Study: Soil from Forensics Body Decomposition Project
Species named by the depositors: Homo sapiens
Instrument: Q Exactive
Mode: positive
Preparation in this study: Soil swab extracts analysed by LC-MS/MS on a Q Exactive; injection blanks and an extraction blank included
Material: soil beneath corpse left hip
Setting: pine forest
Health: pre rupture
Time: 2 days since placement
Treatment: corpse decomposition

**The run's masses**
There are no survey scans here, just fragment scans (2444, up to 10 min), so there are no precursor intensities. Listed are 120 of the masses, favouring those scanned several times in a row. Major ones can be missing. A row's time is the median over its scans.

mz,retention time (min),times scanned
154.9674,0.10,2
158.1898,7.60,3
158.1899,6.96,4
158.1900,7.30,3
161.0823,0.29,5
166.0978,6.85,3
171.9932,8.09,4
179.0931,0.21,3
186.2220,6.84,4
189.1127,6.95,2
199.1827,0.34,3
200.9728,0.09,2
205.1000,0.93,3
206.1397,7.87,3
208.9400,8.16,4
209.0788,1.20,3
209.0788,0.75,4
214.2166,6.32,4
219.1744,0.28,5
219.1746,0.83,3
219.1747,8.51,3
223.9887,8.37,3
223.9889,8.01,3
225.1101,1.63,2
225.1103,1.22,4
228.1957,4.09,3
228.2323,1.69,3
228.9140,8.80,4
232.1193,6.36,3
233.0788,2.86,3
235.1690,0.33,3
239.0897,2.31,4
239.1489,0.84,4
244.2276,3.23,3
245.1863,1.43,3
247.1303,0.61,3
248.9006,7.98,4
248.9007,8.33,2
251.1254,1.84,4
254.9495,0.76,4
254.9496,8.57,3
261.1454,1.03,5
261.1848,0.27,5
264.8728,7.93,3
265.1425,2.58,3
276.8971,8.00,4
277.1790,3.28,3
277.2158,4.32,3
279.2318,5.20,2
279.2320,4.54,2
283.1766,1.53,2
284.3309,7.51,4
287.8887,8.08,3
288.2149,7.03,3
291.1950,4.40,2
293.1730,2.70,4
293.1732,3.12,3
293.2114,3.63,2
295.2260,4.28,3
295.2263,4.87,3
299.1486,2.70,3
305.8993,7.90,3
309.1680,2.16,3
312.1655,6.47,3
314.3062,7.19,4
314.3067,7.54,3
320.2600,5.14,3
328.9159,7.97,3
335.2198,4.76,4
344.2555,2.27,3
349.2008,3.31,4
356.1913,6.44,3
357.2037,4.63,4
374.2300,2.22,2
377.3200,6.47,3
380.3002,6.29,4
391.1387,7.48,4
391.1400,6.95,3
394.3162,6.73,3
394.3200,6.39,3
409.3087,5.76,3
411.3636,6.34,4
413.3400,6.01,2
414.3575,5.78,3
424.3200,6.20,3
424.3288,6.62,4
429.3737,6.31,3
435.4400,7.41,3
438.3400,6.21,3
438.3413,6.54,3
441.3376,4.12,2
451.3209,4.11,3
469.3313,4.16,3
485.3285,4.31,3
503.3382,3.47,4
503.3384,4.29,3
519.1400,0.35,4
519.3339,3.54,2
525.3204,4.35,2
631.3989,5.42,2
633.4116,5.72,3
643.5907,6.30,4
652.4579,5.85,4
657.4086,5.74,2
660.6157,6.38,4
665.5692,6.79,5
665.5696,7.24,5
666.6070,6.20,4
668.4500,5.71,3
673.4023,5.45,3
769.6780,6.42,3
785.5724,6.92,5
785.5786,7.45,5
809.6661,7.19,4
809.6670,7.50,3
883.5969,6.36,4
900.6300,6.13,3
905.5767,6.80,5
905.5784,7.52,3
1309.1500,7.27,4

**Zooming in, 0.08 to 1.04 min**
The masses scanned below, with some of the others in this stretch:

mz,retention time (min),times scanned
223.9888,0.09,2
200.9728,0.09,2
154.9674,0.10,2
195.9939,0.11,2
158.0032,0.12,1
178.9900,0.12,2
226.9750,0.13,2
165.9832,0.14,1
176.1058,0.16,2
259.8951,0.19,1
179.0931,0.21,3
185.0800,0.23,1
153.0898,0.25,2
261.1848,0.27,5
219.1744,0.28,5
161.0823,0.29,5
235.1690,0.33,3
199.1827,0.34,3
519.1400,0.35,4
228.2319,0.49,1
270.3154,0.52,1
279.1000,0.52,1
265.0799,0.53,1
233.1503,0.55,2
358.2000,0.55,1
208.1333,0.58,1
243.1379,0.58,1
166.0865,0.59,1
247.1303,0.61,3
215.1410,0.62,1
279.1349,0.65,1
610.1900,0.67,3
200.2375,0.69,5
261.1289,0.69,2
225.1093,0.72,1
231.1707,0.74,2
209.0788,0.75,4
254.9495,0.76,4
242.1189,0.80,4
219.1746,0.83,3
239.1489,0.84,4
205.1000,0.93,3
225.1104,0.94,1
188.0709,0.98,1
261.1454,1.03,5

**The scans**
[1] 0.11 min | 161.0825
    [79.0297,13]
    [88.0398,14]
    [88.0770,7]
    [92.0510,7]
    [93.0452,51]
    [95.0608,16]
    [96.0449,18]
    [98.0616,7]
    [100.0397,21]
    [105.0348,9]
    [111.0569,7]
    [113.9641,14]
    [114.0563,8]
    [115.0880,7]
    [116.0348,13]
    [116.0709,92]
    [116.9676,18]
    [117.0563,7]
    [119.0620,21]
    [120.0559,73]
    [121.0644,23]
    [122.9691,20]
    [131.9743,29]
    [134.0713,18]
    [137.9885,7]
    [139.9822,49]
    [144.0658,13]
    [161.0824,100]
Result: Best ion formula, uncertain: C8H9N4+. Some main peaks are unassigned, so the spectrum may be mixed.

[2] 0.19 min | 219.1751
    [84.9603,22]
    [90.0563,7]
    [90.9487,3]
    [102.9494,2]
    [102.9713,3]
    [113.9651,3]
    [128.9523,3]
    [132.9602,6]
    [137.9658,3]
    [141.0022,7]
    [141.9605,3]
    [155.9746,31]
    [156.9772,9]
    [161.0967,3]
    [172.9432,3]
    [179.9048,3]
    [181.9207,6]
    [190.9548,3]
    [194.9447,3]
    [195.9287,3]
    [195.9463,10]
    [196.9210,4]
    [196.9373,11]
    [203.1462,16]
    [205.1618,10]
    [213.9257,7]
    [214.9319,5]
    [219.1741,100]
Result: Best ion formula, uncertain: C15H23O+. This scan alone may not settle the call.

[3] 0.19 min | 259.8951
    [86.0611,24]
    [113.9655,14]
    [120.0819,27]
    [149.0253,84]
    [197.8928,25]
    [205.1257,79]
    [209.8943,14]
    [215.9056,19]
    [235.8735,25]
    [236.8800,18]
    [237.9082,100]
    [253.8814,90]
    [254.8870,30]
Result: Precursor loses CO2 to 215.9056.

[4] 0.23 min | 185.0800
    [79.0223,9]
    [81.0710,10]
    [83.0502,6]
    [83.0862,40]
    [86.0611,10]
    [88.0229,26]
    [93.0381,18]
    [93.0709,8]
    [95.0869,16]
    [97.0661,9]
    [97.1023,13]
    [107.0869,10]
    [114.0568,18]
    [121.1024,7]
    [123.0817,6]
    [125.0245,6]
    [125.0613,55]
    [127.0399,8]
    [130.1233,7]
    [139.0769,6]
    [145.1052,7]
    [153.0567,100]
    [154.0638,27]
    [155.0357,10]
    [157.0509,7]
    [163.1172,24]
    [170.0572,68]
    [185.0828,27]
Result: Likely formula C9H12O4 ([M+H]+, ion C9H13O4+). Some main peaks are unassigned, so the spectrum may be mixed.

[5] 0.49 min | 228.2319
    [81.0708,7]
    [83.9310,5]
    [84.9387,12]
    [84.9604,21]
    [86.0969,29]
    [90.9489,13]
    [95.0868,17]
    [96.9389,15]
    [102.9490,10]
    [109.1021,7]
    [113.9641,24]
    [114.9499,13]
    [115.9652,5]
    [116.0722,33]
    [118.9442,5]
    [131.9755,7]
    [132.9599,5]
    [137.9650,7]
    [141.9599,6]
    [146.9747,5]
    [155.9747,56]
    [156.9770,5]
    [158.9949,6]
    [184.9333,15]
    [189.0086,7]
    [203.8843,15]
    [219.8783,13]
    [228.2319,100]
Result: The ion is C14H30NO+. This scan alone may not settle the call. Some main peaks are unassigned, so the spectrum may be mixed.

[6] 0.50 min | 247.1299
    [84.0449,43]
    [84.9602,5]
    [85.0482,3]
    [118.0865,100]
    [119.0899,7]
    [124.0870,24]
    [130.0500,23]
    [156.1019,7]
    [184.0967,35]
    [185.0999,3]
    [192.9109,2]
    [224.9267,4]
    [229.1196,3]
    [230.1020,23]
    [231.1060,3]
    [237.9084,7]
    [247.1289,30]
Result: [M+H]+ of C10H18N2O5, probably gamma-glutamylvaline, CC(C)C(NC(=O)CCC(N)C(=O)O)C(=O)O. Confidence 0.70. Likely class: Carboxylic acids and derivatives.
Peaks:
84.0449: C4H6NO+
118.0865: C5H12NO2+ (*NC(C(=O)O)C(C)C)
130.0500: C5H8NO3+ (*C(=O)CCC(N)C(=O)O)
156.1019: C8H14NO2+ loss of C2H5NO3
184.0967: C9H14NO3+ loss of CH5NO2
230.1020: C10H16NO5+ loss of NH3
247.1289: C10H19N2O5+ precursor
Possible structures for C10H18N2O5 [M+H]+ (probability):
gamma-glutamylvaline, CC(C)C(NC(=O)CCC(N)C(=O)O)C(=O)O, p=70%
2-amino-5-[[(1S)-1-carboxybutyl]amino]-5-oxopentanoic acid, CCCC(NC(=O)CCC(N)C(=O)O)C(=O)O, p=8%
other, p=22%

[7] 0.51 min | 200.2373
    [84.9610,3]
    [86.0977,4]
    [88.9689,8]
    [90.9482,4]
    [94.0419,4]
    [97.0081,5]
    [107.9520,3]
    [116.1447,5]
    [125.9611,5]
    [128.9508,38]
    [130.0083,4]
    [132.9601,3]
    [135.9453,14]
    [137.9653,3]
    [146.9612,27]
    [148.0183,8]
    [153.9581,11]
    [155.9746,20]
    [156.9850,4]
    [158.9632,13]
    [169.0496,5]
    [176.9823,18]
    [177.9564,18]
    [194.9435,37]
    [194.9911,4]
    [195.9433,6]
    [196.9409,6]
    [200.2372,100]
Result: Likely inorganic or metal-containing ion. Confidence 0.80.

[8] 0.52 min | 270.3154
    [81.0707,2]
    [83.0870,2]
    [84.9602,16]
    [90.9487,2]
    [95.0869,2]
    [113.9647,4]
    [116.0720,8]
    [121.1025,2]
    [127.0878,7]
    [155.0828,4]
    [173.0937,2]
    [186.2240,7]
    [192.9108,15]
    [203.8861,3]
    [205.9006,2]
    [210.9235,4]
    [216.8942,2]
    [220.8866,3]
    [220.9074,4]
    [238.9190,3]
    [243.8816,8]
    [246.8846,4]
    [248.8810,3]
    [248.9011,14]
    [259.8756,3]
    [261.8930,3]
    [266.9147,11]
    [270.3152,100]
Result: Best ion formula, uncertain: C18H40N+.

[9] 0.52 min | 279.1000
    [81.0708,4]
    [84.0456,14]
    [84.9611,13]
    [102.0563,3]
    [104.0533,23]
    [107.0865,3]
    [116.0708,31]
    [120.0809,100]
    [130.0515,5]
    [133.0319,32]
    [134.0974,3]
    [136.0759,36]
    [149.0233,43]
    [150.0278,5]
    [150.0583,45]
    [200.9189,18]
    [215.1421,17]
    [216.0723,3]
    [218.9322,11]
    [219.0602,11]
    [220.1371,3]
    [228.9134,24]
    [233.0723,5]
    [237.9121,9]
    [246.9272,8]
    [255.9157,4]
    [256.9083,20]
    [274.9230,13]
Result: Precursor loses C5H7NO3 to 150.0583. Small ions: 120.0809 C8H10N+, 116.0708 C5H10NO2+. Often a marker: 120.0809 (phenylalanine immonium); isomers are possible.

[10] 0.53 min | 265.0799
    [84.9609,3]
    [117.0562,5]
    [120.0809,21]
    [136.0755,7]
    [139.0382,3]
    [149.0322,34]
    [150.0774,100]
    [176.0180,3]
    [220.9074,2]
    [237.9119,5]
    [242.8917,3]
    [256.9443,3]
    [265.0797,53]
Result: [M+Na]+ of C10H14N2O5, probably Thymidine, Cc1cn(C2CC(O)C(CO)O2)c(=O)[nH]c1=O. Confidence 0.76.
Peaks:
120.0809: C8H10N+
136.0755: C8H10NO+
149.0322: C5H6N2NaO2+
150.0774: C5H12NO4+
265.0797: C10H14N2NaO5+ precursor
Possible structures for C10H14N2O5 [M+Na]+ (probability):
Thymidine, Cc1cn(C2CC(O)C(CO)O2)c(=O)[nH]c1=O, p=76%
other, p=24%

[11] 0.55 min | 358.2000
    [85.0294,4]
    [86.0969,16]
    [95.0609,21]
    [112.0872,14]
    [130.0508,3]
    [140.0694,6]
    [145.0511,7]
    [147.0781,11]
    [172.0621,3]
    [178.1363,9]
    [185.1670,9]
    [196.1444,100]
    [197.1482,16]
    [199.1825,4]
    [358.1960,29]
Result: Small ions: 95.0609 C5H7N2+, 86.0969 C5H12N+. Often a marker: 86.0969 (leucine or isoleucine immonium); isomers are possible.

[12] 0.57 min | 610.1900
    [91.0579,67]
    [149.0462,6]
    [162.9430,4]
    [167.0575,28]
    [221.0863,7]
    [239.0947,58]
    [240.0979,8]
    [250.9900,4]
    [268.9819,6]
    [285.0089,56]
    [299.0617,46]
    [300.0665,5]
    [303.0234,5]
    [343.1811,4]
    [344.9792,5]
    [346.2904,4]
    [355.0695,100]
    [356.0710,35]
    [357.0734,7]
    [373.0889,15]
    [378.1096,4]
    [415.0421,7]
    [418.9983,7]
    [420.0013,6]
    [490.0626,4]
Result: Likely siloxane background ion. Confidence 0.95.

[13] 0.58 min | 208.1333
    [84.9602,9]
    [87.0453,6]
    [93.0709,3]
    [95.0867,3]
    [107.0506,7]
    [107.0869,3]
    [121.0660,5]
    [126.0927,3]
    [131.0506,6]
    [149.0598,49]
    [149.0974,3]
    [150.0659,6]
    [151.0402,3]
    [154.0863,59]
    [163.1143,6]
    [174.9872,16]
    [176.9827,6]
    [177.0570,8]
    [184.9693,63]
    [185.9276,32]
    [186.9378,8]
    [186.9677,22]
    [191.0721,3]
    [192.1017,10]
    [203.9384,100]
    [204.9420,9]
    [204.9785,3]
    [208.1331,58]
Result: Best ion formula, uncertain: C12H18NO2+. Some main peaks are unassigned, so the spectrum may be mixed.

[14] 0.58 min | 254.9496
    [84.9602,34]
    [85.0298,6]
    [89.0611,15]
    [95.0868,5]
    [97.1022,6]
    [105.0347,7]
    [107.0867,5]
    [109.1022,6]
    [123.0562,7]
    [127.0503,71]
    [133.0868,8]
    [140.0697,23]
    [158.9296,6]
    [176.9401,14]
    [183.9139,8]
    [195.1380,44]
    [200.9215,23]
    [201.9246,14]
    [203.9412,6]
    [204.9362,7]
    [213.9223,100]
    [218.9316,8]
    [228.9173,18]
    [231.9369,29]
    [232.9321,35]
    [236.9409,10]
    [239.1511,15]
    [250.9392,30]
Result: Likely inorganic or metal-containing ion. Confidence 0.80.

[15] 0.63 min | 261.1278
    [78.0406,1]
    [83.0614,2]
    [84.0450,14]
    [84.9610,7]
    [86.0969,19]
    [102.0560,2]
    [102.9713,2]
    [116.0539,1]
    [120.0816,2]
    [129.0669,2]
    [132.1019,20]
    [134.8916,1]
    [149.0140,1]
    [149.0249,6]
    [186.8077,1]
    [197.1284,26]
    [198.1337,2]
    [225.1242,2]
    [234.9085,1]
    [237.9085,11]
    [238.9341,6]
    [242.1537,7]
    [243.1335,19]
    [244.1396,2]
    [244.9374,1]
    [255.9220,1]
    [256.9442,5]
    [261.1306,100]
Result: Small ions: 102.0560 C4H8NO2+, 86.0969 C5H12N+, 84.0450 C4H6NO+, 83.0614 C4H7N2+. Often a marker: 86.0969 (leucine or isoleucine immonium), 84.0450 (glutamate or glutamine fragment); isomers are possible.

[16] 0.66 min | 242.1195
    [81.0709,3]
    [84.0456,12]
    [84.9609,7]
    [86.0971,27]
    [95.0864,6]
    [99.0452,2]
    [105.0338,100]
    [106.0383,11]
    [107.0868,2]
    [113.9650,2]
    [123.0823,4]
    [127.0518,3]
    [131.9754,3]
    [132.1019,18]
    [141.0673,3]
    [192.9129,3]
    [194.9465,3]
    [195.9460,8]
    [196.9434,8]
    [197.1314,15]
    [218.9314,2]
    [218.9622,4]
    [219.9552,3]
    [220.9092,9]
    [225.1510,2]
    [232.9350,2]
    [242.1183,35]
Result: Candidate ion formulas, none certain: C12H20NO2S+, score 0.10. Small ions: 95.0864 C7H11+, 86.0971 C5H12N+. Often a marker: 86.0971 (leucine or isoleucine immonium); isomers are possible.

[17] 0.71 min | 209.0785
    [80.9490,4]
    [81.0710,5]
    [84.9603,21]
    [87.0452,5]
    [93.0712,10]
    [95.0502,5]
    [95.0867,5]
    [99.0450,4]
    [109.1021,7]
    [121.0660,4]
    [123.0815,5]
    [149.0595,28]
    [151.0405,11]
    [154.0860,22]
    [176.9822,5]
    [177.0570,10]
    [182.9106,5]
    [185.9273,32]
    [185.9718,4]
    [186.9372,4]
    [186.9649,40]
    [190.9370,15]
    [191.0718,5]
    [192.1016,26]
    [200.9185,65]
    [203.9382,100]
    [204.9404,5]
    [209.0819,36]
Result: Best ion formula, uncertain: C9H14NaO4+. The call may need more than this one scan. Some main peaks are unassigned, so the spectrum may be mixed.

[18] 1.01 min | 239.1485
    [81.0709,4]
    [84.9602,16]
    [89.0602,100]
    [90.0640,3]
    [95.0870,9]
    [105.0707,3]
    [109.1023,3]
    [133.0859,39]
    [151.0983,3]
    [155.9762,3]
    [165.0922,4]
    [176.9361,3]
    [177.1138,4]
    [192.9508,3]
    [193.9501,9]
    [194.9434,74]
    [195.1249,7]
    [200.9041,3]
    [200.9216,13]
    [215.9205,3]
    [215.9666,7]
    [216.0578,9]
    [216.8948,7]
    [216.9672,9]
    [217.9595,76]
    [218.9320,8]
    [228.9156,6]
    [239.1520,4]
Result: Tentatively pentaethylene glycol, OCCOCCOCCOCCOCCO (C10H22O6, [M+H]+). Some main peaks are unassigned, so the spectrum may be mixed.

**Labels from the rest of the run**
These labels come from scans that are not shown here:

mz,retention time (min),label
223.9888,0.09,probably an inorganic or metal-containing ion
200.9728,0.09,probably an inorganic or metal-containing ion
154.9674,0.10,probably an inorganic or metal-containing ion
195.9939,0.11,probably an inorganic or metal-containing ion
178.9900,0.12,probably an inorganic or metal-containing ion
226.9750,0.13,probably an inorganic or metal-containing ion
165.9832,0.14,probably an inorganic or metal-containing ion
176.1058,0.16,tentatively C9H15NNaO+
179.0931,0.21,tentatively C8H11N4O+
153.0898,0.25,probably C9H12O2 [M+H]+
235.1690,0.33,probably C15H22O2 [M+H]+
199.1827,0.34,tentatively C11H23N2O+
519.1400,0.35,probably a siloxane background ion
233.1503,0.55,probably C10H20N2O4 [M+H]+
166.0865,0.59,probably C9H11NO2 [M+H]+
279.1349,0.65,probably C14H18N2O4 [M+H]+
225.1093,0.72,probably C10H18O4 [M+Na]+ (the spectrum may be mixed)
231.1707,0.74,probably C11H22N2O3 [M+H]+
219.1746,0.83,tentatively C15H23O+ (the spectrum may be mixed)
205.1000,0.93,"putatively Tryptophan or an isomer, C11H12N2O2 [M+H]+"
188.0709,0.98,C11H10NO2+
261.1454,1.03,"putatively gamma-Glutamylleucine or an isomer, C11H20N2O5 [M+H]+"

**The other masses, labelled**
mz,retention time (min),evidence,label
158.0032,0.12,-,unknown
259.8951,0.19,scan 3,unknown
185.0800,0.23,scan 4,probably C9H12O4 [M+H]+ (the spectrum may be mixed)
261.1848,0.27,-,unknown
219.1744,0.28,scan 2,tentatively C15H23O+
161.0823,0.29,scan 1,tentatively C8H9N4+ (the spectrum may be mixed)
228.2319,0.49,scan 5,probably C14H30NO+ (the spectrum may be mixed)
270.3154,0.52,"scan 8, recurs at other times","tentatively C18H40N+ (perhaps background, or a peak's tail)"
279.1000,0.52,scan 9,unknown
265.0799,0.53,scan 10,"likely Thymidine, C10H14N2O5 [M+Na]+"
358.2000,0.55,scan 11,unknown
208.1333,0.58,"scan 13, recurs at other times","tentatively C12H18NO2+ (the spectrum may be mixed) (perhaps background, or a peak's tail)"
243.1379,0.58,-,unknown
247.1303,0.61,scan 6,"likely gamma-glutamylvaline, C10H18N2O5 [M+H]+"
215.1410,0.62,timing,probably [M+H-H2O]+ of the molecule that gives 233.1503 (C10H20N2O4)
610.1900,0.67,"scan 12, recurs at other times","probably a siloxane background ion (perhaps background, or a peak's tail)"
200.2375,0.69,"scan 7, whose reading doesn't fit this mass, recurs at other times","unknown (perhaps background, or a peak's tail)"
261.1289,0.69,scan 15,unknown
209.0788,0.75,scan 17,tentatively C9H14NaO4+ (the spectrum may be mixed)
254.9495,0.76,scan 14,probably an inorganic or metal-containing ion
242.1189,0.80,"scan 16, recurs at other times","unknown (perhaps background, or a peak's tail)"
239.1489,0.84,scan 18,"tentatively pentaethylene glycol, C10H22O6 [M+H]+ (the spectrum may be mixed), usually a lab contaminant"
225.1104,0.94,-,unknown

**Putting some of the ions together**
- At 0.55 min, 2 masses probably come from one molecule, C10H20N2O4: 233.1503 [M+H]+ and 215.1410 [M+H-H2O]+.